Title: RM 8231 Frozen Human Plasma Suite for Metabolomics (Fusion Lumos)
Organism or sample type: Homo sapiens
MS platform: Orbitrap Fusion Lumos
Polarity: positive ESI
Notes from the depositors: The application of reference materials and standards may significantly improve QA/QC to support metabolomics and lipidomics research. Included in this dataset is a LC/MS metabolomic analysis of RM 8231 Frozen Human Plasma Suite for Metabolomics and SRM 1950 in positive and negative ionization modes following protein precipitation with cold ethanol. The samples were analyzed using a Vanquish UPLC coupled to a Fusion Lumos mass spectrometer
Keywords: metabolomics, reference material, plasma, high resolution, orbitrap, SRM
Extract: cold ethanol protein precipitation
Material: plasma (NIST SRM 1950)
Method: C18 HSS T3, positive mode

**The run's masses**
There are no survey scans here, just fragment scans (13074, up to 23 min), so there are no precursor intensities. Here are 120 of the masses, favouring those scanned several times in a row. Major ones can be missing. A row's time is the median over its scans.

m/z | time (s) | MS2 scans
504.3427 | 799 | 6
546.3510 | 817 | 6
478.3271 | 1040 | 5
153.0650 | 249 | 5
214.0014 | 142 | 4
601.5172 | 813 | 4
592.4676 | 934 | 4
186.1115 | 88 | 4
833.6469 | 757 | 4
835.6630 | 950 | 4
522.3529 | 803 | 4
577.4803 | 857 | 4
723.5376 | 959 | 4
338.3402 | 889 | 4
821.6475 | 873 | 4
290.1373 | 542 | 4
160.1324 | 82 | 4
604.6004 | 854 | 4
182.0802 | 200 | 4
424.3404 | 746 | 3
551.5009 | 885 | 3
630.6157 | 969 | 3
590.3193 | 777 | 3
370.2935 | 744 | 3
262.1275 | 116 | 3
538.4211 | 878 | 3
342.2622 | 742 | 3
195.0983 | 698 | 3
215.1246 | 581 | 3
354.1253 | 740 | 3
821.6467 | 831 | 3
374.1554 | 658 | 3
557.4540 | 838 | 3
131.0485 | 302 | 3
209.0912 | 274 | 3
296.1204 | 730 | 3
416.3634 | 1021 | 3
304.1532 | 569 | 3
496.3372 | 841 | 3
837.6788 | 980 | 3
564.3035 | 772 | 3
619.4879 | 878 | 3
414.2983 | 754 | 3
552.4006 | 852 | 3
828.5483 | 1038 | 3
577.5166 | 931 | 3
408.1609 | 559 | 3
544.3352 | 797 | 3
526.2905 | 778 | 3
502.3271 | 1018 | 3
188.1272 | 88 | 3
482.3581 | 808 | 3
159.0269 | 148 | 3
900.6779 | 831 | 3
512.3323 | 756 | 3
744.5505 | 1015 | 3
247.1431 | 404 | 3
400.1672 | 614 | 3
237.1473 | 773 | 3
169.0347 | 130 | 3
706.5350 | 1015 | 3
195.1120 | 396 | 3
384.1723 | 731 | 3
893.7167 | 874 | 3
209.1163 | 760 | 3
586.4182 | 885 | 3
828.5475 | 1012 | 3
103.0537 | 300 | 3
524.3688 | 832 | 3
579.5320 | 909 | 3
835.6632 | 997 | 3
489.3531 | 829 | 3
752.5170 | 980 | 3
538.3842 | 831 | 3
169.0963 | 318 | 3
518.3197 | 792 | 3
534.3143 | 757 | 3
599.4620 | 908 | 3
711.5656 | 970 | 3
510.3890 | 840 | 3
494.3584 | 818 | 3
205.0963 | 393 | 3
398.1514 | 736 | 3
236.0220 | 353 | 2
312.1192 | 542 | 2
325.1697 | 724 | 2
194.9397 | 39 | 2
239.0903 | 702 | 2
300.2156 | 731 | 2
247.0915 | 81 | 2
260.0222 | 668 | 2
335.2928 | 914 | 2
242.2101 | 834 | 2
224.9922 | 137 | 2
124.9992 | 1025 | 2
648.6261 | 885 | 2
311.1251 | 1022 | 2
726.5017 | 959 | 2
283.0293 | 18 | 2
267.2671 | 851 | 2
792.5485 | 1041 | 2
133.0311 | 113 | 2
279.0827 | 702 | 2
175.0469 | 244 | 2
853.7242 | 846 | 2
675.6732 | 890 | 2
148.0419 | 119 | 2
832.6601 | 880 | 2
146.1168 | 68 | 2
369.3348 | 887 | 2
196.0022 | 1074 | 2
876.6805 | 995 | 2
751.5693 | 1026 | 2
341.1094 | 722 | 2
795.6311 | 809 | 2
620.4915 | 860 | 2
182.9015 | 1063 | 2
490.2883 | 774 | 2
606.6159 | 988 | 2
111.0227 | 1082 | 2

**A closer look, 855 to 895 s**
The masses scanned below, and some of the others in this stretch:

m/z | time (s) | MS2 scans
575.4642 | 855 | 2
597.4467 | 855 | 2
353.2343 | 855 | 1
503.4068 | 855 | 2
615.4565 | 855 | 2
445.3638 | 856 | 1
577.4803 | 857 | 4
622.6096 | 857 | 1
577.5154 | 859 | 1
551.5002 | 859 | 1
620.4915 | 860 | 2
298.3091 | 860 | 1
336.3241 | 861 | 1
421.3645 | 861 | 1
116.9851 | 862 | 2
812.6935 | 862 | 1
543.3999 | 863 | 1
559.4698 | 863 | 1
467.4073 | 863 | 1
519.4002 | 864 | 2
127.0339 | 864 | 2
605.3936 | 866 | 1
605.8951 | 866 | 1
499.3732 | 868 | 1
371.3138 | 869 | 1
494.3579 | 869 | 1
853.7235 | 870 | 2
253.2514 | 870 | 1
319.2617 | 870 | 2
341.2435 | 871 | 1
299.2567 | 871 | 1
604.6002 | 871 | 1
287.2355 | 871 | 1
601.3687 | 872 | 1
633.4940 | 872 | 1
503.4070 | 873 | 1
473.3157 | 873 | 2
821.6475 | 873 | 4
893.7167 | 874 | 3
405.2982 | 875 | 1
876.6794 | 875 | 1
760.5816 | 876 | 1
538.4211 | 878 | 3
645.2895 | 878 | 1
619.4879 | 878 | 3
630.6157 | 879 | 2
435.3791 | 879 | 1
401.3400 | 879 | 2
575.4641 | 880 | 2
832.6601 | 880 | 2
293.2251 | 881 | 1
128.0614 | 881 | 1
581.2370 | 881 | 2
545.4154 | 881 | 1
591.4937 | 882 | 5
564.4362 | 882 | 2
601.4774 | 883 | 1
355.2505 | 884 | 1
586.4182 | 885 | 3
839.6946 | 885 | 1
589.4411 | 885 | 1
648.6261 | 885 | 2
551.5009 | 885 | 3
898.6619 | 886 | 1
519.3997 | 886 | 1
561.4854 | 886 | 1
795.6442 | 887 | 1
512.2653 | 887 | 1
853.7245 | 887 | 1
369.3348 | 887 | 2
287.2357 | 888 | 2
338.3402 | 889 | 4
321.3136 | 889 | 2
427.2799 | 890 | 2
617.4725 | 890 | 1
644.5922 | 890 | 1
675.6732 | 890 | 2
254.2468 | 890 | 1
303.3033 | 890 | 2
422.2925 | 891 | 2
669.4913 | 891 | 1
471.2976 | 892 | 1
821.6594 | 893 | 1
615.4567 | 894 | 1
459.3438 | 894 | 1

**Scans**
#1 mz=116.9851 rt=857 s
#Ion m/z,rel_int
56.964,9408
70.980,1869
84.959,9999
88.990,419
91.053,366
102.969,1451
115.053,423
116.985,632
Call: Reads as inorganic or metal-containing ion. (p = 0.80)

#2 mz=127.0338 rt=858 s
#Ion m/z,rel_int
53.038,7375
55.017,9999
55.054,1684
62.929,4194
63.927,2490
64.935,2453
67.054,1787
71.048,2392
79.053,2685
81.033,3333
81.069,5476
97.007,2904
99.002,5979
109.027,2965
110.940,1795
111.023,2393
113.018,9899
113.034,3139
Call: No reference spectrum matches. No confident formula. Mass differences fit C2H4 to 99.002. Low-mass fragments fit 67.054 C5H7+, 53.038 C4H5+.

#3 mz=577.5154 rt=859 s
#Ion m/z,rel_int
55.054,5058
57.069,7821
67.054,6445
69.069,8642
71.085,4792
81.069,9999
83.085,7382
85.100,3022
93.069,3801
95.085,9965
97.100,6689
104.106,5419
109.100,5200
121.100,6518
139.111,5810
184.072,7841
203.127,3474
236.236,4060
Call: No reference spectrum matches. No confident formula. Low-mass fragments fit 139.111 C9H15O+, 121.100 C9H13+, 109.100 C8H13+, 104.106 C5H14NO+, 97.100 C7H13+, 95.085 C7H11+, 93.069 C7H9+, 85.100 C6H13+, 83.085 C6H11+, 81.069 C6H9+, 71.085 C5H11+, 69.069 C5H9+, 67.054 C5H7+, 57.069 C4H9+, 55.054 C4H7+. Possible markers: 104.106 (choline).

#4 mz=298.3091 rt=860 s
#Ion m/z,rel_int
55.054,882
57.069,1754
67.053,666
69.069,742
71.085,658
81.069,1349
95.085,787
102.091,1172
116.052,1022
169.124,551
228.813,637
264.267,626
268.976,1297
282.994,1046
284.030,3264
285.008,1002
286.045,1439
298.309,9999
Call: Tentative composition C19H40NO+.

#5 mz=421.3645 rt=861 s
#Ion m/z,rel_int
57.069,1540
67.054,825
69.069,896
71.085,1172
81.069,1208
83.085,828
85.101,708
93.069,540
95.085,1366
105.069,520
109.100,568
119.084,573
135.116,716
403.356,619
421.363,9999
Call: Ion formula C27H49O3+; adduct and structure open. This scan alone may not settle the call. (p = 0.92).
Fragment ions: m/z 57.069 C4H9+ | m/z 67.054 C5H7+ | m/z 69.069 C5H9+ | m/z 71.085 C5H11+ | m/z 81.069 C6H9+ | m/z 83.085 C6H11+ | m/z 85.101 C6H13+ | m/z 93.069 C7H9+ | m/z 95.085 C7H11+ | m/z 105.069 C8H9+ | m/z 109.100 C8H13+ | m/z 119.084 C9H11+ | m/z 135.116 C10H15+ | m/z 421.363 precursor

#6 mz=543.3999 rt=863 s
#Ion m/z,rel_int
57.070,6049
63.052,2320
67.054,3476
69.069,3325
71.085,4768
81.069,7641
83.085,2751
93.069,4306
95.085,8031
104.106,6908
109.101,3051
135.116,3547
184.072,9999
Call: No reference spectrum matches. No confident formula. Low-mass fragments fit 135.116 C10H15+, 109.101 C8H13+, 104.106 C5H14NO+, 95.085 C7H11+, 93.069 C7H9+, 83.085 C6H11+, 81.069 C6H9+, 71.085 C5H11+, 69.069 C5H9+, 67.054 C5H7+, 57.070 C4H9+. Possible markers: 104.106 (choline).

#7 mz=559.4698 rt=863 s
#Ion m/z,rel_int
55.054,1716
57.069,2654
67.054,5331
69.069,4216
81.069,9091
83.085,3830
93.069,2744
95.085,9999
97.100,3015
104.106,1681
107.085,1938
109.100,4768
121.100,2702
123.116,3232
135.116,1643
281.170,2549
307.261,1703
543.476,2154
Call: Tentative composition C36H63O4+. (p = 0.82).
Fragment ions: m/z 55.054 C4H7+ | m/z 57.069 C4H9+ | m/z 67.054 C5H7+ | m/z 69.069 C5H9+ | m/z 81.069 C6H9+ | m/z 83.085 C6H11+ | m/z 93.069 C7H9+ | m/z 95.085 C7H11+ | m/z 97.100 C7H13+ | m/z 107.085 C8H11+ | m/z 109.100 C8H13+ | m/z 121.100 C9H13+ | m/z 123.116 C9H15+ | m/z 135.116 C10H15+ | m/z 307.261 C20H35O2+

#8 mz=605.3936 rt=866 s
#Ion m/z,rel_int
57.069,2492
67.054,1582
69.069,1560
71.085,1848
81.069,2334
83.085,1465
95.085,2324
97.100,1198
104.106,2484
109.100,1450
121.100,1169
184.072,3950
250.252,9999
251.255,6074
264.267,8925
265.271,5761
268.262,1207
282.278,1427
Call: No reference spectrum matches. No confident formula. Low-mass fragments fit 121.100 C9H13+, 109.100 C8H13+, 104.106 C5H14NO+, 97.100 C7H13+, 95.085 C7H11+, 83.085 C6H11+, 81.069 C6H9+, 71.085 C5H11+, 69.069 C5H9+, 67.054 C5H7+, 57.069 C4H9+. Possible markers: 104.106 (choline).

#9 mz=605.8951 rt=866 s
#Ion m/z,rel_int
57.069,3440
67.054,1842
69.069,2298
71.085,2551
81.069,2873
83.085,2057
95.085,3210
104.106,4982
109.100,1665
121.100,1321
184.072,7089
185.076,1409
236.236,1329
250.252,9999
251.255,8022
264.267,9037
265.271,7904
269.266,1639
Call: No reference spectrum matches. No confident formula. Low-mass fragments fit 121.100 C9H13+, 109.100 C8H13+, 104.106 C5H14NO+, 95.085 C7H11+, 83.085 C6H11+, 81.069 C6H9+, 71.085 C5H11+, 69.069 C5H9+, 67.054 C5H7+, 57.069 C4H9+. Possible markers: 104.106 (choline).

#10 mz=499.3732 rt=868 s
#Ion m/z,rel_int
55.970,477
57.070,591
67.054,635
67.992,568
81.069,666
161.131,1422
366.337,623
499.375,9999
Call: Tentative composition C30H52NaO4+. (p = 0.73).
Fragment ions: m/z 57.070 C4H9+ | m/z 67.054 C5H7+ | m/z 81.069 C6H9+ | m/z 161.131 C12H17+ | m/z 499.375 precursor

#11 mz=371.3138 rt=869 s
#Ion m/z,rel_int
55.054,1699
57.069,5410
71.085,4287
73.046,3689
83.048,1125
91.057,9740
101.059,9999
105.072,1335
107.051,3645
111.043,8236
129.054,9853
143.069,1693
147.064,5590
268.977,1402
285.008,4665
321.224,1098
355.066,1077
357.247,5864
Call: [M+H]+ of C22H42O4; best candidate, uncertain: Di(2-ethylhexyl) adipate, CCCCC(CC)COC(=O)CCCCC(=O)OCC(CC)CCCC. (p = 0.59). Likely class: Fatty Acyls.
Ranked candidates for C22H42O4 [M+H]+: 0.59 Di(2-ethylhexyl) adipate, CCCCC(CC)COC(=O)CCCCC(=O)OCC(CC)CCCC | 0.13 Dioctyl adipate, CCCCCCCCOC(=O)CCCCC(=O)OCCCCCCCC | 0.28 something else
Fragment ions: m/z 55.054 C4H7+ | m/z 57.069 C4H9+ | m/z 71.085 C5H11+ | m/z 83.048 C5H7O+ | m/z 101.059 C5H9O2+ | m/z 111.043 C6H7O2+ | m/z 129.054 C6H9O3+ | m/z 143.069 C7H11O3+ | m/z 147.064 C6H11O4+

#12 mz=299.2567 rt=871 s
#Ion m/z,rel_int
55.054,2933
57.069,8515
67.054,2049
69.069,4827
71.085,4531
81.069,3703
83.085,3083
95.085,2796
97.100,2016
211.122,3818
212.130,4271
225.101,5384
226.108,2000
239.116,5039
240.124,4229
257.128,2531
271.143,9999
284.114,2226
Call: Ion formula C18H35O3+; adduct and structure open.

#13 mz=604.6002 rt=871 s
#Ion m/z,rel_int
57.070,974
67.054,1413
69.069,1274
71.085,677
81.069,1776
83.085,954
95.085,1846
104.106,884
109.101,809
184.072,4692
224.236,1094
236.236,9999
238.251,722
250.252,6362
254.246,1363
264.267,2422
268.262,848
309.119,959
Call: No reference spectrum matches. No confident formula. Low-mass fragments fit 109.101 C8H13+, 104.106 C5H14NO+, 95.085 C7H11+, 83.085 C6H11+, 81.069 C6H9+, 71.085 C5H11+, 69.069 C5H9+, 67.054 C5H7+, 57.070 C4H9+.

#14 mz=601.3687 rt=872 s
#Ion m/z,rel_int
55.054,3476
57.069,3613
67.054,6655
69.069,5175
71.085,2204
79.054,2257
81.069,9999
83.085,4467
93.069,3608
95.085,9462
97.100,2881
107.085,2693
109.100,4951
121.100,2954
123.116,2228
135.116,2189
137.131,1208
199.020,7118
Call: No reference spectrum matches. Ranked ion formulas (unconfirmed): C33H54NaO8+ 0.35. Low-mass fragments fit 137.131 C10H17+, 135.116 C10H15+, 123.116 C9H15+, 121.100 C9H13+, 109.100 C8H13+, 107.085 C8H11+, 97.100 C7H13+, 95.085 C7H11+, 93.069 C7H9+, 83.085 C6H11+, 81.069 C6H9+, 79.054 C6H7+, 71.085 C5H11+, 69.069 C5H9+, 67.054 C5H7+, 57.069 C4H9+, 55.054 C4H7+.

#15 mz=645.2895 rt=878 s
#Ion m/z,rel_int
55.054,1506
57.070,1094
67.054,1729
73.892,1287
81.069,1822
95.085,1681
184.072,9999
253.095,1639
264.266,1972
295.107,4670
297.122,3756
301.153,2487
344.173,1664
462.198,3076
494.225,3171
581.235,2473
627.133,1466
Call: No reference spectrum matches. No confident formula. Low-mass fragments fit 95.085 C7H11+, 81.069 C6H9+, 67.054 C5H7+, 57.070 C4H9+, 55.054 C4H7+.

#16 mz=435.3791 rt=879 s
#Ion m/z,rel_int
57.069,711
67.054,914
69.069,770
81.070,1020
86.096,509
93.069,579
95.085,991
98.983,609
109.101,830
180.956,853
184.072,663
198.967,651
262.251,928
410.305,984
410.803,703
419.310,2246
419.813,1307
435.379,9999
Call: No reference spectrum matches. No confident formula. Low-mass fragments fit 109.101 C8H13+, 95.085 C7H11+, 93.069 C7H9+, 86.096 C5H12N+, 81.070 C6H9+, 69.069 C5H9+, 67.054 C5H7+, 57.069 C4H9+.

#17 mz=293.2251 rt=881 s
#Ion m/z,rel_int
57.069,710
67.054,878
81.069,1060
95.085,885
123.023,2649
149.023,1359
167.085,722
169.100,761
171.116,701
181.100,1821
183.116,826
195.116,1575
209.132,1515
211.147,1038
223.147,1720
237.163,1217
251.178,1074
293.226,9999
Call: Tentative composition C22H29+. (p = 0.54).
Fragment ions: m/z 57.069 C4H9+ | m/z 67.054 C5H7+ | m/z 81.069 C6H9+ | m/z 95.085 C7H11+ | m/z 167.085 C13H11+ | m/z 169.100 C13H13+ | m/z 171.116 C13H15+ | m/z 181.100 C14H13+ | m/z 183.116 C14H15+ | m/z 195.116 C15H15+ (loss of C7H14) | m/z 209.132 C16H17+ (loss of C6H12) | m/z 211.147 C16H19+ (loss of C6H10) | m/z 251.178 C19H23+ (loss of C3H6) | m/z 293.226 precursor

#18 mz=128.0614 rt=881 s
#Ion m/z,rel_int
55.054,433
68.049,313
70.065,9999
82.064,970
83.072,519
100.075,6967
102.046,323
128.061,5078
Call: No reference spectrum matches. No confident formula.

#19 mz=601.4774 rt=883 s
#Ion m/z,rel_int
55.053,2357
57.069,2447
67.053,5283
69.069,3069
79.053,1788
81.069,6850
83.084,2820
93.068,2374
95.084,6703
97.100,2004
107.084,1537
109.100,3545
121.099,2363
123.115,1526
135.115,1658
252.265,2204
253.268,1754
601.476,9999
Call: Tentative composition C36H66NaO5+.
Fragment ions: m/z 55.053 C4H7+ | m/z 57.069 C4H9+ | m/z 67.053 C5H7+ | m/z 69.069 C5H9+ | m/z 79.053 C6H7+ | m/z 81.069 C6H9+ | m/z 83.084 C6H11+ | m/z 93.068 C7H9+ | m/z 95.084 C7H11+ | m/z 97.100 C7H13+ | m/z 107.084 C8H11+ | m/z 109.100 C8H13+ | m/z 121.099 C9H13+ | m/z 123.115 C9H15+ | m/z 135.115 C10H15+ | m/z 601.476 precursor

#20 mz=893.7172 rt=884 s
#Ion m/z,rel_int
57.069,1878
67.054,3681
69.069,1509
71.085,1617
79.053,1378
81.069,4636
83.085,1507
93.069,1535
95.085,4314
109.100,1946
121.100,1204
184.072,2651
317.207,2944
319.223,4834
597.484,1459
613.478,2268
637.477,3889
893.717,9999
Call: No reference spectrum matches. No confident formula. Low-mass fragments fit 121.100 C9H13+, 109.100 C8H13+, 95.085 C7H11+, 93.069 C7H9+, 83.085 C6H11+, 81.069 C6H9+, 79.053 C6H7+, 71.085 C5H11+, 69.069 C5H9+, 67.054 C5H7+, 57.069 C4H9+.

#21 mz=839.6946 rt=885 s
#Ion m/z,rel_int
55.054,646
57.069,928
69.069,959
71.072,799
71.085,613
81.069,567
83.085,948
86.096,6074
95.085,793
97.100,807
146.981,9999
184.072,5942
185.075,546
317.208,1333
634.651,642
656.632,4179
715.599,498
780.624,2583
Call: Tentatively the lipid SM 42:0;O2 (C47H97N2O6P, [M+Na]+). (p = 0.76).
Fragment ions: m/z 55.054 C4H7+ | m/z 57.069 C4H9+ | m/z 69.069 C5H9+ | m/z 71.085 C5H11+ | m/z 81.069 C6H9+ | m/z 83.085 C6H11+ | m/z 86.096 C5H12N+ | m/z 95.085 C7H11+ | m/z 97.100 C7H13+ | m/z 146.981 C2H5NaO4P+

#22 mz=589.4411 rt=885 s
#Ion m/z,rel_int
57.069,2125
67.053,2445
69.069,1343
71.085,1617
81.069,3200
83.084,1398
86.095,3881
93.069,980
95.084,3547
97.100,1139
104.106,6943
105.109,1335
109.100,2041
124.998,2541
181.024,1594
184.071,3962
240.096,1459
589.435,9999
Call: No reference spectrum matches. No confident formula. Low-mass fragments fit 97.100 C7H13+, 81.069 C6H9+, 71.085 C5H11+, 69.069 C5H9+, 67.053 C5H7+, 57.069 C4H9+.

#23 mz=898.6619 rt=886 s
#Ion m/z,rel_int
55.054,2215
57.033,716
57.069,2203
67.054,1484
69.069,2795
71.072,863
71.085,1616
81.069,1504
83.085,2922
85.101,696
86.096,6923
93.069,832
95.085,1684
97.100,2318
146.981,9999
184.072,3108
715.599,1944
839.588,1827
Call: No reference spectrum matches. No confident formula. Low-mass fragments fit 97.100 C7H13+, 95.085 C7H11+, 93.069 C7H9+, 86.096 C5H12N+, 85.101 C6H13+, 83.085 C6H11+, 81.069 C6H9+, 71.085 C5H11+, 69.069 C5H9+, 67.054 C5H7+, 57.069 C4H9+, 57.033 C3H5O+, 55.054 C4H7+.

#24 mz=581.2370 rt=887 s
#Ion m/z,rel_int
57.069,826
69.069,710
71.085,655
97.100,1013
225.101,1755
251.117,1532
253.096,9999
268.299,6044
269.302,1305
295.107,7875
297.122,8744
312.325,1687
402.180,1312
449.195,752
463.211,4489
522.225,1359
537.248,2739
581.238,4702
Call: C33H33N4O6+; most likely C33H32N4O6 as [M+H]+. No structure assigned. (p = 0.83). Likely class: Tetrapyrroles and derivatives.
Fragment ions: m/z 57.069 C4H9+ | m/z 69.069 C5H9+ | m/z 71.085 C5H11+ | m/z 97.100 C7H13+ | m/z 225.101 C14H13N2O+ | m/z 253.096 C15H13N2O2+ | m/z 297.122 C17H17N2O3+ | m/z 463.211 C31H29NO3+• | m/z 581.238 precursor

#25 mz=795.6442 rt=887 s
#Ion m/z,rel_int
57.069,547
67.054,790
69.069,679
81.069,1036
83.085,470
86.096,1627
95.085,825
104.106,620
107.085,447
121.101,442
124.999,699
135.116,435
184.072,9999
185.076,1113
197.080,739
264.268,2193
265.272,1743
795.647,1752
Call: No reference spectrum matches. No confident formula. Low-mass fragments fit 104.106 C5H14NO+, 95.085 C7H11+, 86.096 C5H12N+, 81.069 C6H9+, 69.069 C5H9+, 67.054 C5H7+, 57.069 C4H9+.

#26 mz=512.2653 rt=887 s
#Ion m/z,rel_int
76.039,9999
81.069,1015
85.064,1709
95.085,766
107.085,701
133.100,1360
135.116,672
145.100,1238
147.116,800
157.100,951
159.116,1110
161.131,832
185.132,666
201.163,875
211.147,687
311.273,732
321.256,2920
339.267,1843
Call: C26H42NO7S+; most likely C26H41NO7S as [M+H]+. No structure assigned. (p = 0.72). Likely class: Steroids and steroid derivatives.
Ranked candidates: 0.14 CC(CCC(=O)NCC(=O)O)C1CCC2C3CC=C4CC(OS(=O)(=O)O)CCC4(C)C3CCC12C as [M+H]+ | 0.05 CC(CCC(=O)NCC(=O)O)C1CCC2C3C(O)CC4CC(OS(=O)(=O)O)CCC4(C)C3CCC12C as [M+H-H2O]+ | 0.81 something else
Fragment ions: m/z 76.039 C2H6NO2+ | m/z 81.069 C6H9+ | m/z 85.064 C5H9O+ | m/z 95.085 C7H11+ | m/z 107.085 C8H11+ | m/z 133.100 C10H13+ | m/z 135.116 C10H15+ | m/z 145.100 C11H13+ | m/z 147.116 C11H15+ | m/z 157.100 C12H13+ | m/z 159.116 C12H15+ | m/z 161.131 C12H17+ | m/z 185.132 C14H17+ | m/z 201.163 C15H21+ | m/z 211.147 C16H19+ | m/z 321.256 C24H33+ | m/z 339.267 C24H35O+

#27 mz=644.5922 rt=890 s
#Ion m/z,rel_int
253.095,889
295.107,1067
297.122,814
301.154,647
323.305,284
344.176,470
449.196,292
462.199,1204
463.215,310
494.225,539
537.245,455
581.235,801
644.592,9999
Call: Tentative composition C40H79NNaO3+. This ion alone may not settle the call.

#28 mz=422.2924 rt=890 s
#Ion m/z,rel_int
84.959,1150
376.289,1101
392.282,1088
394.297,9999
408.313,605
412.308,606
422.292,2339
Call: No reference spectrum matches. No confident formula. Mass differences fit CO to 394.297, CH2O to 392.282.

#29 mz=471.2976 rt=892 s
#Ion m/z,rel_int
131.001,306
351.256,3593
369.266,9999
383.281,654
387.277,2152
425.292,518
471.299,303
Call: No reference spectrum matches. Ranked ion formulas (unconfirmed): C22H49O6P2+ 0.44; C23H43N4O4S+ 0.12.

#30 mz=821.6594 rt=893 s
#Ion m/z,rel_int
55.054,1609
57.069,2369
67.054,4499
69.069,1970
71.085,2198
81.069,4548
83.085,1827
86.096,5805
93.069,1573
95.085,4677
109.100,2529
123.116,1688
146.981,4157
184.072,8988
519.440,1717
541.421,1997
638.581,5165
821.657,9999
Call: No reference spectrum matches. No confident formula. Low-mass fragments fit 123.116 C9H15+, 109.100 C8H13+, 95.085 C7H11+, 93.069 C7H9+, 86.096 C5H12N+, 83.085 C6H11+, 81.069 C6H9+, 71.085 C5H11+, 69.069 C5H9+, 67.054 C5H7+, 57.069 C4H9+, 55.054 C4H7+.

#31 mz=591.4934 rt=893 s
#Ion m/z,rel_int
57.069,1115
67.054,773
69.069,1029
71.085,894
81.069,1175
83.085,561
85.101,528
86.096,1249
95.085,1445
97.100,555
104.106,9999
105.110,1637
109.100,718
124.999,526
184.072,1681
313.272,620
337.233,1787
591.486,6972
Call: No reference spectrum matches. No confident formula. Low-mass fragments fit 109.100 C8H13+, 104.106 C5H14NO+, 97.100 C7H13+, 95.085 C7H11+, 86.096 C5H12N+, 85.101 C6H13+, 83.085 C6H11+, 81.069 C6H9+, 71.085 C5H11+, 69.069 C5H9+, 67.054 C5H7+, 57.069 C4H9+. Possible markers: 104.106 (choline).

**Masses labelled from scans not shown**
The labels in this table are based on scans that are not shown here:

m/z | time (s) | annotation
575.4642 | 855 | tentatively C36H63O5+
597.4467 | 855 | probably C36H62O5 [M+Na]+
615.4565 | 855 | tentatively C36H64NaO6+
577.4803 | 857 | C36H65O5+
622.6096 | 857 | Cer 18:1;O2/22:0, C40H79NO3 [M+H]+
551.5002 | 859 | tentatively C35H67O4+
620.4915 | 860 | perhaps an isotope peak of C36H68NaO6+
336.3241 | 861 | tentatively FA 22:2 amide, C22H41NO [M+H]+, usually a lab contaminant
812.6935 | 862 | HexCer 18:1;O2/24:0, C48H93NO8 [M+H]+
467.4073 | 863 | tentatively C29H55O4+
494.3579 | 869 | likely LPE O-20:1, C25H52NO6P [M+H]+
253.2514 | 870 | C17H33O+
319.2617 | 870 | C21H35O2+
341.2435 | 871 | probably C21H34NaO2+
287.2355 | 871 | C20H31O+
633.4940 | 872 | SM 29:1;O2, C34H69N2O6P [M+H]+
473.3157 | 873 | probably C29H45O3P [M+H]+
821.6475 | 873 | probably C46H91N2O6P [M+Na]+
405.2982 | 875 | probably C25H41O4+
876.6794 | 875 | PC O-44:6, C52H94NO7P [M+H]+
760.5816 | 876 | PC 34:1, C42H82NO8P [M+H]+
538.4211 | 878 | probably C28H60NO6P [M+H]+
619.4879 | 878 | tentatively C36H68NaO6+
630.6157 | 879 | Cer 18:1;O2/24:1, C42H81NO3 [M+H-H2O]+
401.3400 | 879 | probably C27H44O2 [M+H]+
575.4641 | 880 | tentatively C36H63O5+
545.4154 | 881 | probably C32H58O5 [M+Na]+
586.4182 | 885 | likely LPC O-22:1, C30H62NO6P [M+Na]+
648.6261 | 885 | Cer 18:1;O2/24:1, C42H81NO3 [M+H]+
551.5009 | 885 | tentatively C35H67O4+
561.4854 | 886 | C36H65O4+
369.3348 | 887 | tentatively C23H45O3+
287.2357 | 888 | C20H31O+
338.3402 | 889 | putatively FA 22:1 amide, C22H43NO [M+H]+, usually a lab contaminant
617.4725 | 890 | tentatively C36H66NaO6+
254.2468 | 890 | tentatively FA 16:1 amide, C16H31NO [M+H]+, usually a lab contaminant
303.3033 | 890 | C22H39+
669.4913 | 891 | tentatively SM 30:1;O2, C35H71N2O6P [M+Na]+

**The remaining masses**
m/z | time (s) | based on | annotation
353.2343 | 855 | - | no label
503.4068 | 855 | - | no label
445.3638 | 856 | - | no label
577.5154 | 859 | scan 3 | no label
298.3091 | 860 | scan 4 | tentatively C19H40NO+
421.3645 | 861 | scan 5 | probably C27H49O3+
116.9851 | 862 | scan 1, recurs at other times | probably an inorganic or metal-containing ion (perhaps background, or a peak's tail)
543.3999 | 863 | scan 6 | no label
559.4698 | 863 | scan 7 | tentatively C36H63O4+
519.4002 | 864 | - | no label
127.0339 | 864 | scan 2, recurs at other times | no label (perhaps background, or a peak's tail)
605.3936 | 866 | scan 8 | no label
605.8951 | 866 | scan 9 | no label
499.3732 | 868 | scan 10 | tentatively C30H52NaO4+
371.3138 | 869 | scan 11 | tentatively Di(2-ethylhexyl) adipate, C22H42O4 [M+H]+, usually a lab contaminant
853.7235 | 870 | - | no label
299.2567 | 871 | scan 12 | probably C18H35O3+
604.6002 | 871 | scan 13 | no label
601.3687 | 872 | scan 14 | no label
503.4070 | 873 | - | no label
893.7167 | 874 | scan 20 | no label
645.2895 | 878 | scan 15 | no label
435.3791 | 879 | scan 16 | no label
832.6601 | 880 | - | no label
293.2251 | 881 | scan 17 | tentatively C22H29+
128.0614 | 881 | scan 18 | no label
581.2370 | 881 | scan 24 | probably C33H32N4O6 [M+H]+
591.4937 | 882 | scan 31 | no label
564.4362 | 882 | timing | probably [M+H]+ of the molecule that gives 586.4182 (likely LPC O-22:1)
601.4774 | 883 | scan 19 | tentatively C36H66NaO5+
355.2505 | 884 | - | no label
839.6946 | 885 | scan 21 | tentatively SM 42:0;O2, C47H97N2O6P [M+Na]+
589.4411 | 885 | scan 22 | no label
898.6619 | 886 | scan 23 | no label
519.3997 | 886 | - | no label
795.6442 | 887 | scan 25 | no label
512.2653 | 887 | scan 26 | probably C26H41NO7S [M+H]+
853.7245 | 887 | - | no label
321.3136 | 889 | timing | probably [M+H-NH3]+ of the molecule that gives 338.3402 (putatively FA 22:1 amide), usually a lab contaminant
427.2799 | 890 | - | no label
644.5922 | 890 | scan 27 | tentatively C40H79NNaO3+
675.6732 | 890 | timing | probably [2M+H]+ of the molecule that gives 338.3402 (putatively FA 22:1 amide), usually a lab contaminant
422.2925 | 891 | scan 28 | no label
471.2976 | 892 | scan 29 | no label
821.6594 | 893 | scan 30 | no label
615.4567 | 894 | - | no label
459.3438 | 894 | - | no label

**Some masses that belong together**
- At 885 s, 2 masses probably come from one molecule, likely LPC O-22:1 (C30H62NO6P): 586.4182 [M+Na]+ and 564.4362 [M+H]+.
- At 889 s, 3 masses probably come from one molecule, putatively FA 22:1 amide (C22H43NO), usually a lab contaminant: 338.3402 [M+H]+, 675.6732 [2M+H]+ and 321.3136 [M+H-NH3]+.